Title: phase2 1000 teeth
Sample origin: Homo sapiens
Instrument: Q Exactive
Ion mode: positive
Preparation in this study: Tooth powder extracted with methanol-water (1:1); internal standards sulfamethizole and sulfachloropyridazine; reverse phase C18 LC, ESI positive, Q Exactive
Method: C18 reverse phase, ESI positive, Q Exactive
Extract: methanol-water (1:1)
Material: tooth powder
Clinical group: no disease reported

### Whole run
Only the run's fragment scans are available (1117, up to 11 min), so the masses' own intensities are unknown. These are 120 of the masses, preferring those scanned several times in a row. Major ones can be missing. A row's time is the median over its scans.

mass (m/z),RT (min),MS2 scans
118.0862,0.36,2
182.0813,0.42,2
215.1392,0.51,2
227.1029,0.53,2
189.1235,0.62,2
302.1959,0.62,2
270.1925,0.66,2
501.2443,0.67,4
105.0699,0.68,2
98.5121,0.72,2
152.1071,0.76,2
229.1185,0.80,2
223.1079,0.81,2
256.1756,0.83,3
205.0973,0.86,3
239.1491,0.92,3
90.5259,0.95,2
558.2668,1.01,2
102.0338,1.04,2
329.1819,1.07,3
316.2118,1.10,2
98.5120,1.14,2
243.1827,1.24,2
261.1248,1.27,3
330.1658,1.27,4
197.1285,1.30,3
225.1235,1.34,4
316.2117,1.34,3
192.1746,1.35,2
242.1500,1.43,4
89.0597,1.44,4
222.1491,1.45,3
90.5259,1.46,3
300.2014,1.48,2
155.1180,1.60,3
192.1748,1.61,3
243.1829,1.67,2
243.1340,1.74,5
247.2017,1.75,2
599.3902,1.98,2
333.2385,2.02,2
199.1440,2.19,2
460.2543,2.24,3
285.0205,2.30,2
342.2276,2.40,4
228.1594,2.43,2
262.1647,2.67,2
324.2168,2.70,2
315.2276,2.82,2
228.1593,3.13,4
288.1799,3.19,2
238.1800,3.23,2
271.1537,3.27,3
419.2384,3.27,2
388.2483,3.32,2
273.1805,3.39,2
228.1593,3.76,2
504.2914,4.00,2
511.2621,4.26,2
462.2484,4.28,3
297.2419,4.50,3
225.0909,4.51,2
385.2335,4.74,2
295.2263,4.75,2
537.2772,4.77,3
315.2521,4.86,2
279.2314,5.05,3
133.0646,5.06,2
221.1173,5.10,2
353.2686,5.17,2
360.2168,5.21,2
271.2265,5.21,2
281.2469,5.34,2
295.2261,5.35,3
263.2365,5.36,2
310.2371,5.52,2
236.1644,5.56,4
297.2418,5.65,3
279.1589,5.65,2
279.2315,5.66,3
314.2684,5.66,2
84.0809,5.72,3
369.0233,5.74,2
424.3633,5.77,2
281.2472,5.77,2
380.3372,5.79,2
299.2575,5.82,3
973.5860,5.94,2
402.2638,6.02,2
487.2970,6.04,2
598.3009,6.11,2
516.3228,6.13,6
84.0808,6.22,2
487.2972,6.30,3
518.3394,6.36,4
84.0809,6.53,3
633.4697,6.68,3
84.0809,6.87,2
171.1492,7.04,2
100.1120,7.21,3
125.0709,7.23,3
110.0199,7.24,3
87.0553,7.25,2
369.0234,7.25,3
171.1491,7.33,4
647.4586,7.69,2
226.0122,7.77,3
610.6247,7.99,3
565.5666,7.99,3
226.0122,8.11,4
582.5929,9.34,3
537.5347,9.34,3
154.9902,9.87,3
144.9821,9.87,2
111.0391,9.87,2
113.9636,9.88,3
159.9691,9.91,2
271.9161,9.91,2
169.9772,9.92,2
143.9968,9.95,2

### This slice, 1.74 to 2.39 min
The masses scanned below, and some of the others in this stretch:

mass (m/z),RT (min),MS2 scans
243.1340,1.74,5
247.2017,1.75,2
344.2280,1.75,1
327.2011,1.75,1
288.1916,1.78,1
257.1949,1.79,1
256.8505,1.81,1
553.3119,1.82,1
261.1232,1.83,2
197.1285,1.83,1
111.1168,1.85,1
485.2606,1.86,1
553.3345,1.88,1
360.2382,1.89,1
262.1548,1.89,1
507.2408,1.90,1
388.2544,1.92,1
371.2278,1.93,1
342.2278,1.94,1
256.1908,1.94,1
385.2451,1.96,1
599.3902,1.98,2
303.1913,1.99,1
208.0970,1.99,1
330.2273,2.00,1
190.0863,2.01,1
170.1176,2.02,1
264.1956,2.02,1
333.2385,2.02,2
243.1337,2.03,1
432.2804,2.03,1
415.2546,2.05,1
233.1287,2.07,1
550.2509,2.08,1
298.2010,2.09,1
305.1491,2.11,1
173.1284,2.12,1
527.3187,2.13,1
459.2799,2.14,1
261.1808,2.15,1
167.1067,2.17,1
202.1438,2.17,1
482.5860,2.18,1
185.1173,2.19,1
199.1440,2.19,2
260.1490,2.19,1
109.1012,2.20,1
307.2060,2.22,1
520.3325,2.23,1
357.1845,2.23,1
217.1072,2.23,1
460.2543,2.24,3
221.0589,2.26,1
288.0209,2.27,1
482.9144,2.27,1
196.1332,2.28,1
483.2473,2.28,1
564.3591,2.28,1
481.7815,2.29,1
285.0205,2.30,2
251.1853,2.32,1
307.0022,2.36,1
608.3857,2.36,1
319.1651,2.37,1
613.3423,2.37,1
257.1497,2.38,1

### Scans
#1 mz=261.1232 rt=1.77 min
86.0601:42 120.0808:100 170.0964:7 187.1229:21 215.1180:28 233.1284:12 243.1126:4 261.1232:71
C14H16N2O3, [M+H]+: cyclo(-L-Phe-D-6-Hyp) or an isomer (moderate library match). O=C1NC(Cc2ccccc2)C(=O)N2CCCC12O. Belongs to Organic acids and derivatives / Carboxylic acids and derivatives.
Peak formulas, by exact mass:
- 261.1232 C14H17N2O3+ (precursor)
- 215.1180 C13H15N2O+ (loss of CH2O2)
- 187.1229 C12H15N2+ (loss of C2H2O3)
- 170.0964 C12H12N+ (loss of C2H5NO3)
- 120.0808 C8H10N+
- 86.0601 C4H8NO+

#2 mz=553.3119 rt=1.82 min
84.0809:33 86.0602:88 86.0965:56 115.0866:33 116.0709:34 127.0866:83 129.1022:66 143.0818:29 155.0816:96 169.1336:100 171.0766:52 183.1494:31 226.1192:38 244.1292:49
Low-mass fragments fit 171.0766 C7H11N2O3+, 169.1336 C9H17N2O+, 155.0816 C7H11N2O2+, 143.0818 C6H11N2O2+, 129.1022 C6H13N2O+, 127.0866 C6H11N2O+, 116.0709 C5H10NO2+, 115.0866 C5H11N2O+, 86.0965 C5H12N+, 86.0602 C4H8NO+, 84.0809 C5H10N+. Commonly read as 86.0965 (leucine or isoleucine immonium), 84.0809 (lysine or pipecolate immonium), though other structures fit. Candidate ion formulas, none certain: C28H45N2O9+ 0.48.

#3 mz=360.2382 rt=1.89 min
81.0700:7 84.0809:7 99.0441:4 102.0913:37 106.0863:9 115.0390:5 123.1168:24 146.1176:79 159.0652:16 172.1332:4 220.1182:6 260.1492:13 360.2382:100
Ion C18H34NO6+, likely [M+H]+ of C18H33NO6; structure open.
Chance of each structure for C18H33NO6 [M+H]+:
- COC(=O)CCC(=O)OC1CC(C)(C)N(OCC(C)(C)O)C(C)(C)C1 4%
- CC(C)(O)CON1C(C)(C)CC(OC(=O)CCCC(=O)O)CC1(C)C 3%
- CC1(C)CC(O)CC(C)(C)N1CCOCCOC(=O)CCCC(=O)O (in silico) 3%
- none of these 90%
Peak formulas, by exact mass:
- 360.2382 C18H34NO6+ (precursor)
- 260.1492 C12H22NO5+
- 220.1182 C9H18NO5+
- 172.1332 C9H18NO2+
- 159.0652 C7H11O4+
- 146.1176 C7H16NO2+
- 123.1168 C9H15+
- 115.0390 C5H7O3+
- 106.0863 C4H12NO2+
- 102.0913 C5H12NO+
- 99.0441 C5H7O2+
- 84.0809 C5H10N+
- 81.0700 C6H9+

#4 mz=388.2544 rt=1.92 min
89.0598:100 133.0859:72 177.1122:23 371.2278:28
Octaethylene glycol, OCCOCCOCCOCCOCCOCCOCCOCCO; C16H34O9, [M+NH4]+. No standard was run.
Chance of each structure for C16H34O9 [M+NH4]+:
- Octaethylene glycol, OCCOCCOCCOCCOCCOCCOCCOCCO 91%
- none of these 9%
Peak formulas, by exact mass:
- 371.2278 C16H35O9+ (loss of NH3)
- 177.1122 C8H17O4+
- 133.0859 C6H13O3+
- 89.0598 C4H9O2+

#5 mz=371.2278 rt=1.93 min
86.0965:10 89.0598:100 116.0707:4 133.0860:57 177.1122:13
Comes out with scan 4, and together they fit one molecule, C16H34O9, as [M+NH4]+ there and [M+H]+ here. Octaethylene glycol, OCCOCCOCCOCCOCCOCCOCCOCCO; C16H34O9, [M+H]+. No standard was run.
Chance of each structure for C16H34O9 [M+H]+:
- Octaethylene glycol, OCCOCCOCCOCCOCCOCCOCCOCCO 90%
- none of these 10%
Peak formulas, by exact mass:
- 177.1122 C8H17O4+
- 133.0860 C6H13O3+
- 89.0598 C4H9O2+

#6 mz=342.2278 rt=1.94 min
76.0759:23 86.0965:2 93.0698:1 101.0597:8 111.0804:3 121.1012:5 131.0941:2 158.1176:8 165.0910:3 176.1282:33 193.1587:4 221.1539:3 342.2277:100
Composition C18H32NO5+; not identified further. This ion alone may not settle the call.
Peak formulas, by exact mass:
- 342.2277 C18H32NO5+ (precursor)
- 221.1539 C14H21O2+
- 193.1587 C13H21O+
- 176.1282 C8H18NO3+
- 165.0910 C10H13O2+
- 158.1176 C8H16NO2+
- 121.1012 C9H13+
- 111.0804 C7H11O+
- 101.0597 C5H9O2+
- 93.0698 C7H9+
- 86.0965 C5H12N+
- 76.0759 C3H10NO+

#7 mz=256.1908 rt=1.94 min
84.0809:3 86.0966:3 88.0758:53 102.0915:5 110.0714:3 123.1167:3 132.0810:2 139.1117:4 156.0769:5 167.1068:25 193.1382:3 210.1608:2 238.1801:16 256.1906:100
Composition C14H26NO3+; not identified further.
Peak formulas, by exact mass:
- 256.1906 C14H26NO3+ (precursor)
- 238.1801 C14H24NO2+ (loss of H2O)
- 167.1068 C10H15O2+ (loss of C4H11NO)
- 139.1117 C9H15O+
- 132.0810 C9H10N+
- 123.1167 C9H15+
- 102.0915 C5H12NO+
- 88.0758 C4H10NO+
- 86.0966 C5H12N+
- 84.0809 C5H10N+

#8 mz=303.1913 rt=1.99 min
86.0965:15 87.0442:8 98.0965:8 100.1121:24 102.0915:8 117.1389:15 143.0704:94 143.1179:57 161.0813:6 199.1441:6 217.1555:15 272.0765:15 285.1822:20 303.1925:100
Ion C14H27N2O5+, likely [M+H]+ of C14H26N2O5; structure open.
Peak formulas, by exact mass:
- 303.1925 C14H27N2O5+ (precursor)
- 285.1822 C14H25N2O4+ (loss of H2O)
- 217.1555 C10H21N2O3+ (loss of C4H6O2)
- 199.1441 C10H19N2O2+
- 161.0813 C7H13O4+
- 143.1179 C7H15N2O+
- 143.0704 C7H11O3+
- 117.1389 C6H17N2+
- 102.0915 C5H12NO+
- 100.1121 C6H14N+
- 98.0965 C6H12N+
- 87.0442 C4H7O2+
- 86.0965 C5H12N+

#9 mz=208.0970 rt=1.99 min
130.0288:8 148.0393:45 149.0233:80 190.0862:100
Ion C11H14NO3+, likely [M+H]+ of C11H13NO3; structure open.
Peak formulas, by exact mass:
- 190.0862 C11H12NO2+ (loss of H2O)
- 149.0233 C8H5O3+ (loss of C3H9N)
- 148.0393 C8H6NO2+ (loss of C3H8O)

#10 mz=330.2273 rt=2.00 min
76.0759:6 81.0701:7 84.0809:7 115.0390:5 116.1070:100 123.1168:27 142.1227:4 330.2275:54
Ion C17H32NO5+, likely [M+H]+ of C17H31NO5; structure open. Likely class: Fatty Acyls.
Chance of each structure for C17H31NO5 [M+H]+:
- COCCN1C(C)(C)CC(OC(=O)CCCC(=O)O)CC1(C)C (in silico) 9%
- COCCN1C(C)(C)CC(OC(=O)CCC(=O)OC)CC1(C)C (in silico) 6%
- none of these 85%
Peak formulas, by exact mass:
- 330.2275 C17H32NO5+ (precursor)
- 142.1227 C8H16NO+
- 123.1168 C9H15+
- 116.1070 C6H14NO+
- 115.0390 C5H7O3+
- 84.0809 C5H10N+
- 81.0701 C6H9+
- 76.0759 C3H10NO+

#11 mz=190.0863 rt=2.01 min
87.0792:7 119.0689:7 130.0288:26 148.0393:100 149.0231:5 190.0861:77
Appears at about the same time as scan 9, and together they fit one molecule, C11H13NO3, as [M+H]+ there and [M+H-H2O]+ here. The ion is then C11H12NO2+.
Chance of each structure:
- 2-propan-2-ylisoindole-1,3-dione, CC(C)N1C(=O)c2ccccc2C1=O as [M+H]+ 8%
- 2-(propylcarbamoyl)benzoic acid, CCCNC(=O)c1ccccc1C(=O)O as [M+H-H2O]+ 6%
- 2-propylisoindole-1,3-dione, CCCN1C(=O)c2ccccc2C1=O as [M+H]+ 5%
- none of these 81%
Peak formulas, by exact mass:
- 190.0861 C11H12NO2+ (precursor)
- 148.0393 C8H6NO2+ (loss of C3H6)

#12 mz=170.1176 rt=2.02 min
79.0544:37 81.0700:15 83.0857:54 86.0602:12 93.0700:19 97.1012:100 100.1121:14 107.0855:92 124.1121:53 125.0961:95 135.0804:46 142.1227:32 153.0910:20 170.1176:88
Composition C9H16NO2+; not identified further.
Chance of each structure for C9H17NO3 [M+H-H2O]+:
- 9-amino-9-oxononanoic acid, NC(=O)CCCCCCCC(=O)O 10%
- none of these 90%
Peak formulas, by exact mass:
- 170.1176 C9H16NO2+ (precursor)
- 153.0910 C9H13O2+ (loss of NH3)
- 142.1227 C8H16NO+ (loss of CO)
- 135.0804 C9H11O+ (loss of H2O + NH3)
- 125.0961 C8H13O+ (loss of CH3NO)
- 124.1121 C8H14N+ (loss of CH2O2)
- 107.0855 C8H11+ (loss of CH5NO2)
- 100.1121 C6H14N+ (loss of C3H2O2)
- 97.1012 C7H13+ (loss of C2H3NO2)
- 93.0700 C7H9+ (loss of C2H7NO2)
- 86.0602 C4H8NO+ (loss of C5H8O)
- 83.0857 C6H11+ (loss of C3H5NO2)
- 81.0700 C6H9+ (loss of C3H7NO2)
- 79.0544 C6H7+ (loss of C3H9NO2)

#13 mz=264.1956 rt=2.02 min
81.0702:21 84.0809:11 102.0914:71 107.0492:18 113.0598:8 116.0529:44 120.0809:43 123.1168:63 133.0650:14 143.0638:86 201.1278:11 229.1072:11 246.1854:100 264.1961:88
Composition C16H26NO2+; not identified further.
Chance of each structure for C16H25NO2 [M+H]+:
- Fawcettimine, CC1CC2CC(=O)C3CCCN4CCCC23C4(O)C1 14%
- Lycodoline, CC1CC2CC(=O)C3CCCN4CCCC2(O)C34C1 10%
- 6alpha-Hydroxylycopodine, CC1CC2C(O)C(=O)C3CCCN4CCCC2C34C1 6%
- none of these 70%
Peak formulas, by exact mass:
- 264.1961 C16H26NO2+ (precursor)
- 246.1854 C16H24NO+ (loss of H2O)
- 201.1278 C14H17O+
- 133.0650 C9H9O+
- 123.1168 C9H15+
- 120.0809 C8H10N+
- 113.0598 C6H9O2+
- 107.0492 C7H7O+
- 102.0914 C5H12NO+
- 84.0809 C5H10N+
- 81.0702 C6H9+

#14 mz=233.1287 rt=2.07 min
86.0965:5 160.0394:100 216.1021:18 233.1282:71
[M+H]+ of C13H16N2O2, probably 2-(5-aminopentyl)isoindole-1,3-dione, NCCCCCN1C(=O)c2ccccc2C1=O. Likely class: Isoindoles and derivatives.
Chance of each structure for C13H16N2O2 [M+H]+:
- 2-(5-aminopentyl)isoindole-1,3-dione, NCCCCCN1C(=O)c2ccccc2C1=O 77%
- none of these 23%
Peak formulas, by exact mass:
- 233.1282 C13H17N2O2+ (precursor)
- 216.1021 C13H14NO2+ (loss of NH3)
- 160.0394 C9H6NO2+ (loss of C4H11N)
- 86.0965 C5H12N+

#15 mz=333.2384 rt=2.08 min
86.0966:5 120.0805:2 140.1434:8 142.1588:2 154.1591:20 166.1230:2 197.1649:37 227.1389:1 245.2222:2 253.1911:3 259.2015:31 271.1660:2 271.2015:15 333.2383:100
Ion C16H33N2O5+, likely [M+H]+ of C16H32N2O5; structure open. Likely class: Carboxylic acids and derivatives.
Peak formulas, by exact mass:
- 333.2383 C16H33N2O5+ (precursor)
- 271.2015 C14H27N2O3+ (loss of C2H6O2)
- 271.1660 C13H23N2O4+
- 259.2015 C13H27N2O3+ (loss of C3H6O2)
- 253.1911 C14H25N2O2+
- 245.2222 C13H29N2O2+ (loss of C3H4O3)
- 197.1649 C11H21N2O+
- 166.1230 C10H16NO+
- 154.1591 C10H20N+
- 142.1588 C9H20N+
- 140.1434 C9H18N+
- 120.0805 C8H10N+
- 86.0966 C5H12N+

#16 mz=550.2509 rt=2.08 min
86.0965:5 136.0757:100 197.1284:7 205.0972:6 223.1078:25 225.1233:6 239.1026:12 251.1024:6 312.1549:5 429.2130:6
Ion C25H36N5O9+, likely [M+H]+ of C25H35N5O9; structure open.
Chance of each structure for C25H35N5O9 [M+H]+:
- CC(C)CC(NC(=O)C1CCC(=O)N1)C(=O)NC(CO)C(=O)NC(Cc1ccc(O)cc1)C(=O)NCC(=O)O (in silico) 12%
- CCC(C)C(NC(=O)C1CCC(=O)N1)C(=O)NC(CO)C(=O)NC(Cc1ccc(O)cc1)C(=O)NCC(=O)O (in silico) 4%
- none of these 84%
Peak formulas, by exact mass:
- 312.1549 C14H22N3O5+
- 251.1024 C12H15N2O4+
- 239.1026 C11H15N2O4+
- 225.1233 C11H17N2O3+
- 223.1078 C11H15N2O3+
- 205.0972 C11H13N2O2+
- 197.1284 C10H17N2O2+
- 136.0757 C8H10NO+
- 86.0965 C5H12N+

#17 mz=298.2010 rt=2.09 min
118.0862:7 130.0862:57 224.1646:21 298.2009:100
Composition C16H28NO4+; not identified further.
Peak formulas, by exact mass:
- 298.2009 C16H28NO4+ (precursor)
- 224.1646 C13H22NO2+ (loss of C3H6O2)
- 130.0862 C6H12NO2+
- 118.0862 C5H12NO2+

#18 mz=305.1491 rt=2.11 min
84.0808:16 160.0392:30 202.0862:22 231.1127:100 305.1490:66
Ion C16H21N2O4+, likely [M+H]+ of C16H20N2O4; structure open. Likely class: Isoindoles and derivatives.
Peak formulas, by exact mass:
- 305.1490 C16H21N2O4+ (precursor)
- 231.1127 C13H15N2O2+ (loss of C3H6O2)
- 202.0862 C12H12NO2+
- 160.0392 C9H6NO2+
- 84.0808 C5H10N+

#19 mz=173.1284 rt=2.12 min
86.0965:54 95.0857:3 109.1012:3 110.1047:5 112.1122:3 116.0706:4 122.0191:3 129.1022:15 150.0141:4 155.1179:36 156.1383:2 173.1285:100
Ion C8H17N2O2+, likely [M+H]+ of C8H16N2O2; structure open.
Peak formulas, by exact mass:
- 173.1285 C8H17N2O2+ (precursor)
- 155.1179 C8H15N2O+ (loss of H2O)
- 129.1022 C6H13N2O+ (loss of C2H4O)
- 116.0706 C5H10NO2+ (loss of C3H7N)
- 112.1122 C7H14N+ (loss of CH3NO2)
- 95.0857 C7H11+ (loss of CH6N2O2)
- 86.0965 C5H12N+ (loss of C3H5NO2)

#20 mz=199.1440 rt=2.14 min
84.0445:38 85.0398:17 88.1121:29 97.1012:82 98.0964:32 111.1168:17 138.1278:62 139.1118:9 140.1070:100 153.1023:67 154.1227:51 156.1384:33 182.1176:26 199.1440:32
Composition C10H19N2O2+; not identified further.
Peak formulas, by exact mass:
- 199.1440 C10H19N2O2+ (precursor)
- 182.1176 C10H16NO2+ (loss of NH3)
- 156.1384 C9H18NO+ (loss of HNCO)
- 154.1227 C9H16NO+ (loss of CH3NO)
- 153.1023 C8H13N2O+ (loss of C2H6O)
- 140.1070 C8H14NO+ (loss of C2H5NO)
- 139.1118 C9H15O+ (loss of CH4N2O)
- 138.1278 C9H16N+ (loss of CH3NO2)
- 111.1168 C8H15+ (loss of C2H4N2O2)
- 98.0964 C6H12N+
- 97.1012 C7H13+
- 88.1121 C5H14N+
- 85.0398 C3H5N2O+
- 84.0445 C4H6NO+

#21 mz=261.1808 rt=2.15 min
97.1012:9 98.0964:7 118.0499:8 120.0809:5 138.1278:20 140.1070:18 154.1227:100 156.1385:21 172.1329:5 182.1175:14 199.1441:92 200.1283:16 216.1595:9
Composition C12H25N2O4+; not identified further.
Peak formulas, by exact mass:
- 216.1595 C11H22NO3+ (loss of CH3NO)
- 200.1283 C10H18NO3+ (loss of C2H7NO)
- 199.1441 C10H19N2O2+ (loss of C2H6O2)
- 182.1175 C10H16NO2+
- 172.1329 C9H18NO2+ (loss of C3H7NO2)
- 156.1385 C9H18NO+
- 154.1227 C9H16NO+
- 140.1070 C8H14NO+
- 138.1278 C9H16N+
- 120.0809 C8H10N+
- 118.0499 C4H8NO3+
- 98.0964 C6H12N+
- 97.1012 C7H13+

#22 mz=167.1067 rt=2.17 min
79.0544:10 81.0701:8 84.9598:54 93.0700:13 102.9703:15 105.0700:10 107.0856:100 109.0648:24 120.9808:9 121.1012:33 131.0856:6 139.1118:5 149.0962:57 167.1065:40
Composition C10H15O2+; not identified further. May be an in-source fragment.
Peak formulas, by exact mass:
- 167.1065 C10H15O2+ (precursor)
- 149.0962 C10H13O+ (loss of H2O)
- 139.1118 C9H15O+ (loss of CO)
- 131.0856 C10H11+ (loss of 2 H2O)
- 121.1012 C9H13+ (loss of CH2O2)
- 109.0648 C7H9O+ (loss of C3H6O)
- 107.0856 C8H11+ (loss of C2H4O2)
- 105.0700 C8H9+ (loss of C2H6O2)
- 93.0700 C7H9+ (loss of C3H6O2)
- 81.0701 C6H9+ (loss of C4H6O2)
- 79.0544 C6H7+ (loss of C4H8O2)

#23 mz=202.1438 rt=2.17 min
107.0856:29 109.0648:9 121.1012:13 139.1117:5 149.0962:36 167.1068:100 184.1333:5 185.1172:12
Ion C10H20NO3+, likely [M+NH4]+ of C10H16O3; structure open. Likely class: Lactones.
Chance of each structure for C10H16O3 [M+NH4]+:
- CC(=O)CCCCC1CCC(=O)O1 (in silico) 17%
- CC(=O)CCC1CC(=O)OC1(C)C 3%
- 6,6-dimethyl-5-(2-oxopropyl)oxan-2-one, CC(=O)CC1CCC(=O)OC1(C)C 3%
- none of these 77%
Peak formulas, by exact mass:
- 185.1172 C10H17O3+ (loss of NH3)
- 184.1333 C10H18NO2+ (loss of H2O)
- 167.1068 C10H15O2+ (loss of H2O + NH3)
- 149.0962 C10H13O+ (loss of 2 H2O + NH3)
- 139.1117 C9H15O+ (loss of CH5NO2)
- 121.1012 C9H13+
- 109.0648 C7H9O+
- 107.0856 C8H11+

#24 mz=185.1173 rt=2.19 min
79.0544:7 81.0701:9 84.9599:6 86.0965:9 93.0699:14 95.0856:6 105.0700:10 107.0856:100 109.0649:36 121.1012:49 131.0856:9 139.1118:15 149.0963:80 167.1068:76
Elutes with scan 23, and together they fit one molecule, C10H16O3, as [M+NH4]+ there and [M+H]+ here. The ion is then C10H17O3+.
Peak formulas, by exact mass:
- 167.1068 C10H15O2+ (loss of H2O)
- 149.0963 C10H13O+ (loss of 2 H2O)
- 139.1118 C9H15O+ (loss of CH2O2)
- 131.0856 C10H11+ (loss of 3 H2O)
- 121.1012 C9H13+ (loss of CH2O2 + H2O)
- 109.0649 C7H9O+ (loss of C3H8O2)
- 107.0856 C8H11+ (loss of C2H6O3)
- 105.0700 C8H9+
- 95.0856 C7H11+ (loss of C3H6O3)
- 93.0699 C7H9+ (loss of C3H8O3)
- 81.0701 C6H9+
- 79.0544 C6H7+

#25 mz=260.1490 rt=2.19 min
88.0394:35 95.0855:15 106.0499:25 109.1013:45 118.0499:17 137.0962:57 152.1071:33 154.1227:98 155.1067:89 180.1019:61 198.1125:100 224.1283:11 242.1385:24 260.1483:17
Ion C12H22NO5+, likely [M+H]+ of C12H21NO5; structure open.
Peak formulas, by exact mass:
- 260.1483 C12H22NO5+ (precursor)
- 242.1385 C12H20NO4+ (loss of H2O)
- 224.1283 C12H18NO3+ (loss of 2 H2O)
- 198.1125 C10H16NO3+ (loss of C2H6O2)
- 180.1019 C10H14NO2+
- 155.1067 C9H15O2+
- 154.1227 C9H16NO+
- 152.1071 C9H14NO+
- 137.0962 C9H13O+
- 118.0499 C4H8NO3+
- 109.1013 C8H13+
- 106.0499 C3H8NO3+
- 95.0855 C7H11+
- 88.0394 C3H6NO2+

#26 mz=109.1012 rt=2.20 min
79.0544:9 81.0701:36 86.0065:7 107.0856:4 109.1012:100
Composition C8H13+; not identified further.
Chance of each structure for C8H14O [M+H-H2O]+:
- bicyclo[4.2.0]octan-1-ol, OC12CCCCC1CC2 6%
- 1-prop-1-enylcyclopentan-1-ol, CC=CC1(O)CCCC1 3%
- none of these 91%
Peak formulas, by exact mass:
- 109.1012 C8H13+ (precursor)
- 81.0701 C6H9+ (loss of C2H4)
- 79.0544 C6H7+ (loss of C2H6)

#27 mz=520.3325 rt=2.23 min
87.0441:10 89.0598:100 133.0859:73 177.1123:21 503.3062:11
undecaethylene glycol, C22H46O12, [M+NH4]+, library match (level 2). SMILES O(CCOCCOCCOCCO)CCOCCOCCOCCOCCOCCOCCO.
Peak formulas, by exact mass:
- 503.3062 C22H47O12+ (loss of NH3)
- 177.1123 C8H17O4+
- 133.0859 C6H13O3+
- 89.0598 C4H9O2+
- 87.0441 C4H7O2+

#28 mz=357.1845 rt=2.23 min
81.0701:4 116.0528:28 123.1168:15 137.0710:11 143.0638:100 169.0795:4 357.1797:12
Candidate ion formulas, none certain: C17H29N2O4S+ 0.62. Top candidate: [M+H]+ of C17H28N2O4S. Assuming C17H29N2O4S+: assigned ions: 169.0795 C8H13N2S+, 143.0638 C6H11N2S+, 137.0710 C7H9N2O+, 123.1168 C9H15+, 116.0528 C5H10NS+, 81.0701 C6H9+.

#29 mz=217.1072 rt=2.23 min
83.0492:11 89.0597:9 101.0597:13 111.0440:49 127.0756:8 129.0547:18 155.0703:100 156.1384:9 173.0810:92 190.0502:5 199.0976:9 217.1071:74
Composition C10H17O5+; not identified further.
Peak formulas, by exact mass:
- 217.1071 C10H17O5+ (precursor)
- 173.0810 C8H13O4+ (loss of C2H4O)
- 155.0703 C8H11O3+ (loss of C2H6O2)
- 129.0547 C6H9O3+ (loss of C4H8O2)
- 127.0756 C7H11O2+ (loss of C3H6O3)
- 111.0440 C6H7O2+
- 101.0597 C5H9O2+
- 89.0597 C4H9O2+
- 83.0492 C5H7O+

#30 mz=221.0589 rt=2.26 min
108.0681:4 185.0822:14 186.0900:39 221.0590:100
Ion C10H10ClN4+, likely [M+H]+ of C10H9ClN4; structure open.
Chance of each structure for C10H9ClN4 [M+H]+:
- 4-N-(6-chloropyridazin-3-yl)benzene-1,4-diamine, Nc1ccc(Nc2ccc(Cl)nn2)cc1 23%
- 4-N-(5-chloropyrimidin-2-yl)benzene-1,4-diamine, Nc1ccc(Nc2ncc(Cl)cn2)cc1 4%
- Nc1ccc(Nc2nccc(Cl)n2)cc1 (in silico) 3%
- none of these 70%
Peak formulas, by exact mass:
- 221.0590 C10H10ClN4+ (precursor)
- 186.0900 C10H10N4+•
- 185.0822 C10H9N4+ (loss of HCl)

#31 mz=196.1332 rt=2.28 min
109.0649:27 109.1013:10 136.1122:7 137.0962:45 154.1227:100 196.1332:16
Composition C11H18NO2+; not identified further.
Peak formulas, by exact mass:
- 196.1332 C11H18NO2+ (precursor)
- 154.1227 C9H16NO+ (loss of C2H2O)
- 137.0962 C9H13O+ (loss of C2H5NO)
- 136.1122 C9H14N+ (loss of C2H4O2)
- 109.1013 C8H13+ (loss of C3H5NO2)
- 109.0649 C7H9O+ (loss of C4H9NO)

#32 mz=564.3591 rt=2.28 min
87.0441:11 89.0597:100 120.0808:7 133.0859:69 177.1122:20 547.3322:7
C24H50O13, [M+NH4]+: dodecaethylene glycol or an isomer (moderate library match). C(COCCOCCO)OCCOCCOCCOCCOCCOCCOCCOCCOCCO. Belongs to Organooxygen compounds.
Peak formulas, by exact mass:
- 547.3322 C24H51O13+ (loss of NH3)
- 177.1122 C8H17O4+
- 133.0859 C6H13O3+
- 89.0597 C4H9O2+
- 87.0441 C4H7O2+

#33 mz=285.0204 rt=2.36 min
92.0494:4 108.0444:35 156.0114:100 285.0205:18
[M+H]+, C10H9ClN4O2S, Nc1ccc(S(=O)(=O)Nc2ccc(Cl)nn2)cc1, Sulfachloropyridazine [level 2].
Peak formulas, by exact mass:
- 285.0205 C10H10ClN4O2S+ (precursor)
- 156.0114 C6H6NO2S+
- 108.0444 C6H6NO+
- 92.0494 C6H6N+

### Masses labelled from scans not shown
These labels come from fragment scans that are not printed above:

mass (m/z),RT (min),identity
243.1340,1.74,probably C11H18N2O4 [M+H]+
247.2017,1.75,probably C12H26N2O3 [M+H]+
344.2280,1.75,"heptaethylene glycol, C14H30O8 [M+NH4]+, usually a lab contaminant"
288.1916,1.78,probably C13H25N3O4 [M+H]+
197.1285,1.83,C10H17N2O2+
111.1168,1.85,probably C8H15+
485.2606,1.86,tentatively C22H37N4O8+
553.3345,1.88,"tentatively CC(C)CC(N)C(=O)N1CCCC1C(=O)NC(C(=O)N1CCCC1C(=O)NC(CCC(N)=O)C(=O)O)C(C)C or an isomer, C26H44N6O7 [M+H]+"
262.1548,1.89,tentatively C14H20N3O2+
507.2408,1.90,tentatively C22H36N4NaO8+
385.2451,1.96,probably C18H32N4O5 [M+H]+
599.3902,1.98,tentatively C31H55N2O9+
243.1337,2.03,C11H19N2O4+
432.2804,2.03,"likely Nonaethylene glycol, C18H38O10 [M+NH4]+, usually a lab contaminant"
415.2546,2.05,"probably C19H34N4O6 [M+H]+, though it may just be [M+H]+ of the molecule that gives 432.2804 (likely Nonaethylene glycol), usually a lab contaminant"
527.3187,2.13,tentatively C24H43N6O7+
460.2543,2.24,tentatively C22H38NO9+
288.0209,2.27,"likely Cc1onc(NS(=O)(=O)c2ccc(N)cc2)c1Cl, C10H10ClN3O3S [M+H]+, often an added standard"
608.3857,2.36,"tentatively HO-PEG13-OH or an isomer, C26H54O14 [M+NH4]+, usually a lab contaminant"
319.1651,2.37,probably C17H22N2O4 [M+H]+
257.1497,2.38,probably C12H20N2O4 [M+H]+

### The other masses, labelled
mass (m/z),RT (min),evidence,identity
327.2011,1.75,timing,"probably [M+H]+ of the molecule that gives 344.2280 (heptaethylene glycol), usually a lab contaminant"
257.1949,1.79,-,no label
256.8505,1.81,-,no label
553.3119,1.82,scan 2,no label
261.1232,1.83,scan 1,"tentatively cyclo(-L-Phe-D-6-Hyp) or an isomer, C14H16N2O3 [M+H]+"
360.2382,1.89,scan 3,probably C18H33NO6 [M+H]+
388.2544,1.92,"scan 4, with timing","probably [M+NH4]+ of the molecule that gives 371.2278 (Octaethylene glycol), usually a lab contaminant"
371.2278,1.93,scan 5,"Octaethylene glycol, C16H34O9 [M+H]+, usually a lab contaminant"
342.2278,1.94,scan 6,probably C18H32NO5+
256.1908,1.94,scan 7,C14H26NO3+
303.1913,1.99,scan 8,probably C14H26N2O5 [M+H]+
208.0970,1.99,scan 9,probably C11H13NO3 [M+H]+
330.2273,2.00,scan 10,probably C17H31NO5 [M+H]+
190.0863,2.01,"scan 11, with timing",probably [M+H-H2O]+ of the molecule that gives 208.0970 (C11H13NO3)
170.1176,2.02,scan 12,C9H16NO2+
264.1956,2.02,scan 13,C16H26NO2+
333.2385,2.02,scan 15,probably C16H32N2O5 [M+H]+
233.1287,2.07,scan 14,"likely 2-(5-aminopentyl)isoindole-1,3-dione, C13H16N2O2 [M+H]+"
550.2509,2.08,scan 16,probably C25H35N5O9 [M+H]+
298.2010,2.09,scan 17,C16H28NO4+
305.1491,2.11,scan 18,probably C16H20N2O4 [M+H]+
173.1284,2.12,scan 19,probably C8H16N2O2 [M+H]+
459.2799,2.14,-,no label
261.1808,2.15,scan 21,C12H25N2O4+
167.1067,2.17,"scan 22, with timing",probably [M+H-H2O]+ of the molecule that gives 202.1438 (C10H16O3)
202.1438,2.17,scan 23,probably C10H16O3 [M+NH4]+
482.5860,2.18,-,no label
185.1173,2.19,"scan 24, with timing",probably [M+H]+ of the molecule that gives 202.1438 (C10H16O3)
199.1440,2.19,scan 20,C10H19N2O2+
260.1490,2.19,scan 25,probably C12H21NO5 [M+H]+
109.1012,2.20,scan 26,C8H13+
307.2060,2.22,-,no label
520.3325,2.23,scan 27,"putatively undecaethylene glycol, C22H46O12 [M+NH4]+, usually a lab contaminant"
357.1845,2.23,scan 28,no label
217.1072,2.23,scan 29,C10H17O5+
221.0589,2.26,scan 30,probably C10H9ClN4 [M+H]+
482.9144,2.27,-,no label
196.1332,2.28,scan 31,C11H18NO2+
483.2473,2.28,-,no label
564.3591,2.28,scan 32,"tentatively dodecaethylene glycol or an isomer, C24H50O13 [M+NH4]+, usually a lab contaminant"
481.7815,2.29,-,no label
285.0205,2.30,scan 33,"putatively Sulfachloropyridazine, C10H9ClN4O2S [M+H]+, often an added standard"
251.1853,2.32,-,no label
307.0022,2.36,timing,"probably [M+Na]+ of the molecule that gives 285.0205 (putatively Sulfachloropyridazine), often an added standard"
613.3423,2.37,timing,"probably [M+Na]+ of the molecule that gives 608.3857 (tentatively HO-PEG13-OH or an isomer), usually a lab contaminant"

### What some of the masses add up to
- At 1.75 min, 2 masses probably come from one molecule, heptaethylene glycol (C14H30O8), usually a lab contaminant: 344.2280 [M+NH4]+ and 327.2011 [M+H]+.
- At 1.93 min, 2 masses probably come from one molecule, Octaethylene glycol (C16H34O9), usually a lab contaminant: 371.2278 [M+H]+ and 388.2544 [M+NH4]+.
- At 1.99 min, 2 masses probably come from one molecule, C11H13NO3: 208.0970 [M+H]+ and 190.0863 [M+H-H2O]+.
- At 2.17 min, 3 masses probably come from one molecule, C10H16O3: 202.1438 [M+NH4]+, 185.1173 [M+H]+ and 167.1067 [M+H-H2O]+.
- At 2.30 min, 2 masses probably come from one molecule, putatively Sulfachloropyridazine (C10H9ClN4O2S), often an added standard: 285.0205 [M+H]+ and 307.0022 [M+Na]+.
- At 2.36 min, 2 masses probably come from one molecule, tentatively HO-PEG13-OH or an isomer (C26H54O14), usually a lab contaminant: 608.3857 [M+NH4]+ and 613.3423 [M+Na]+.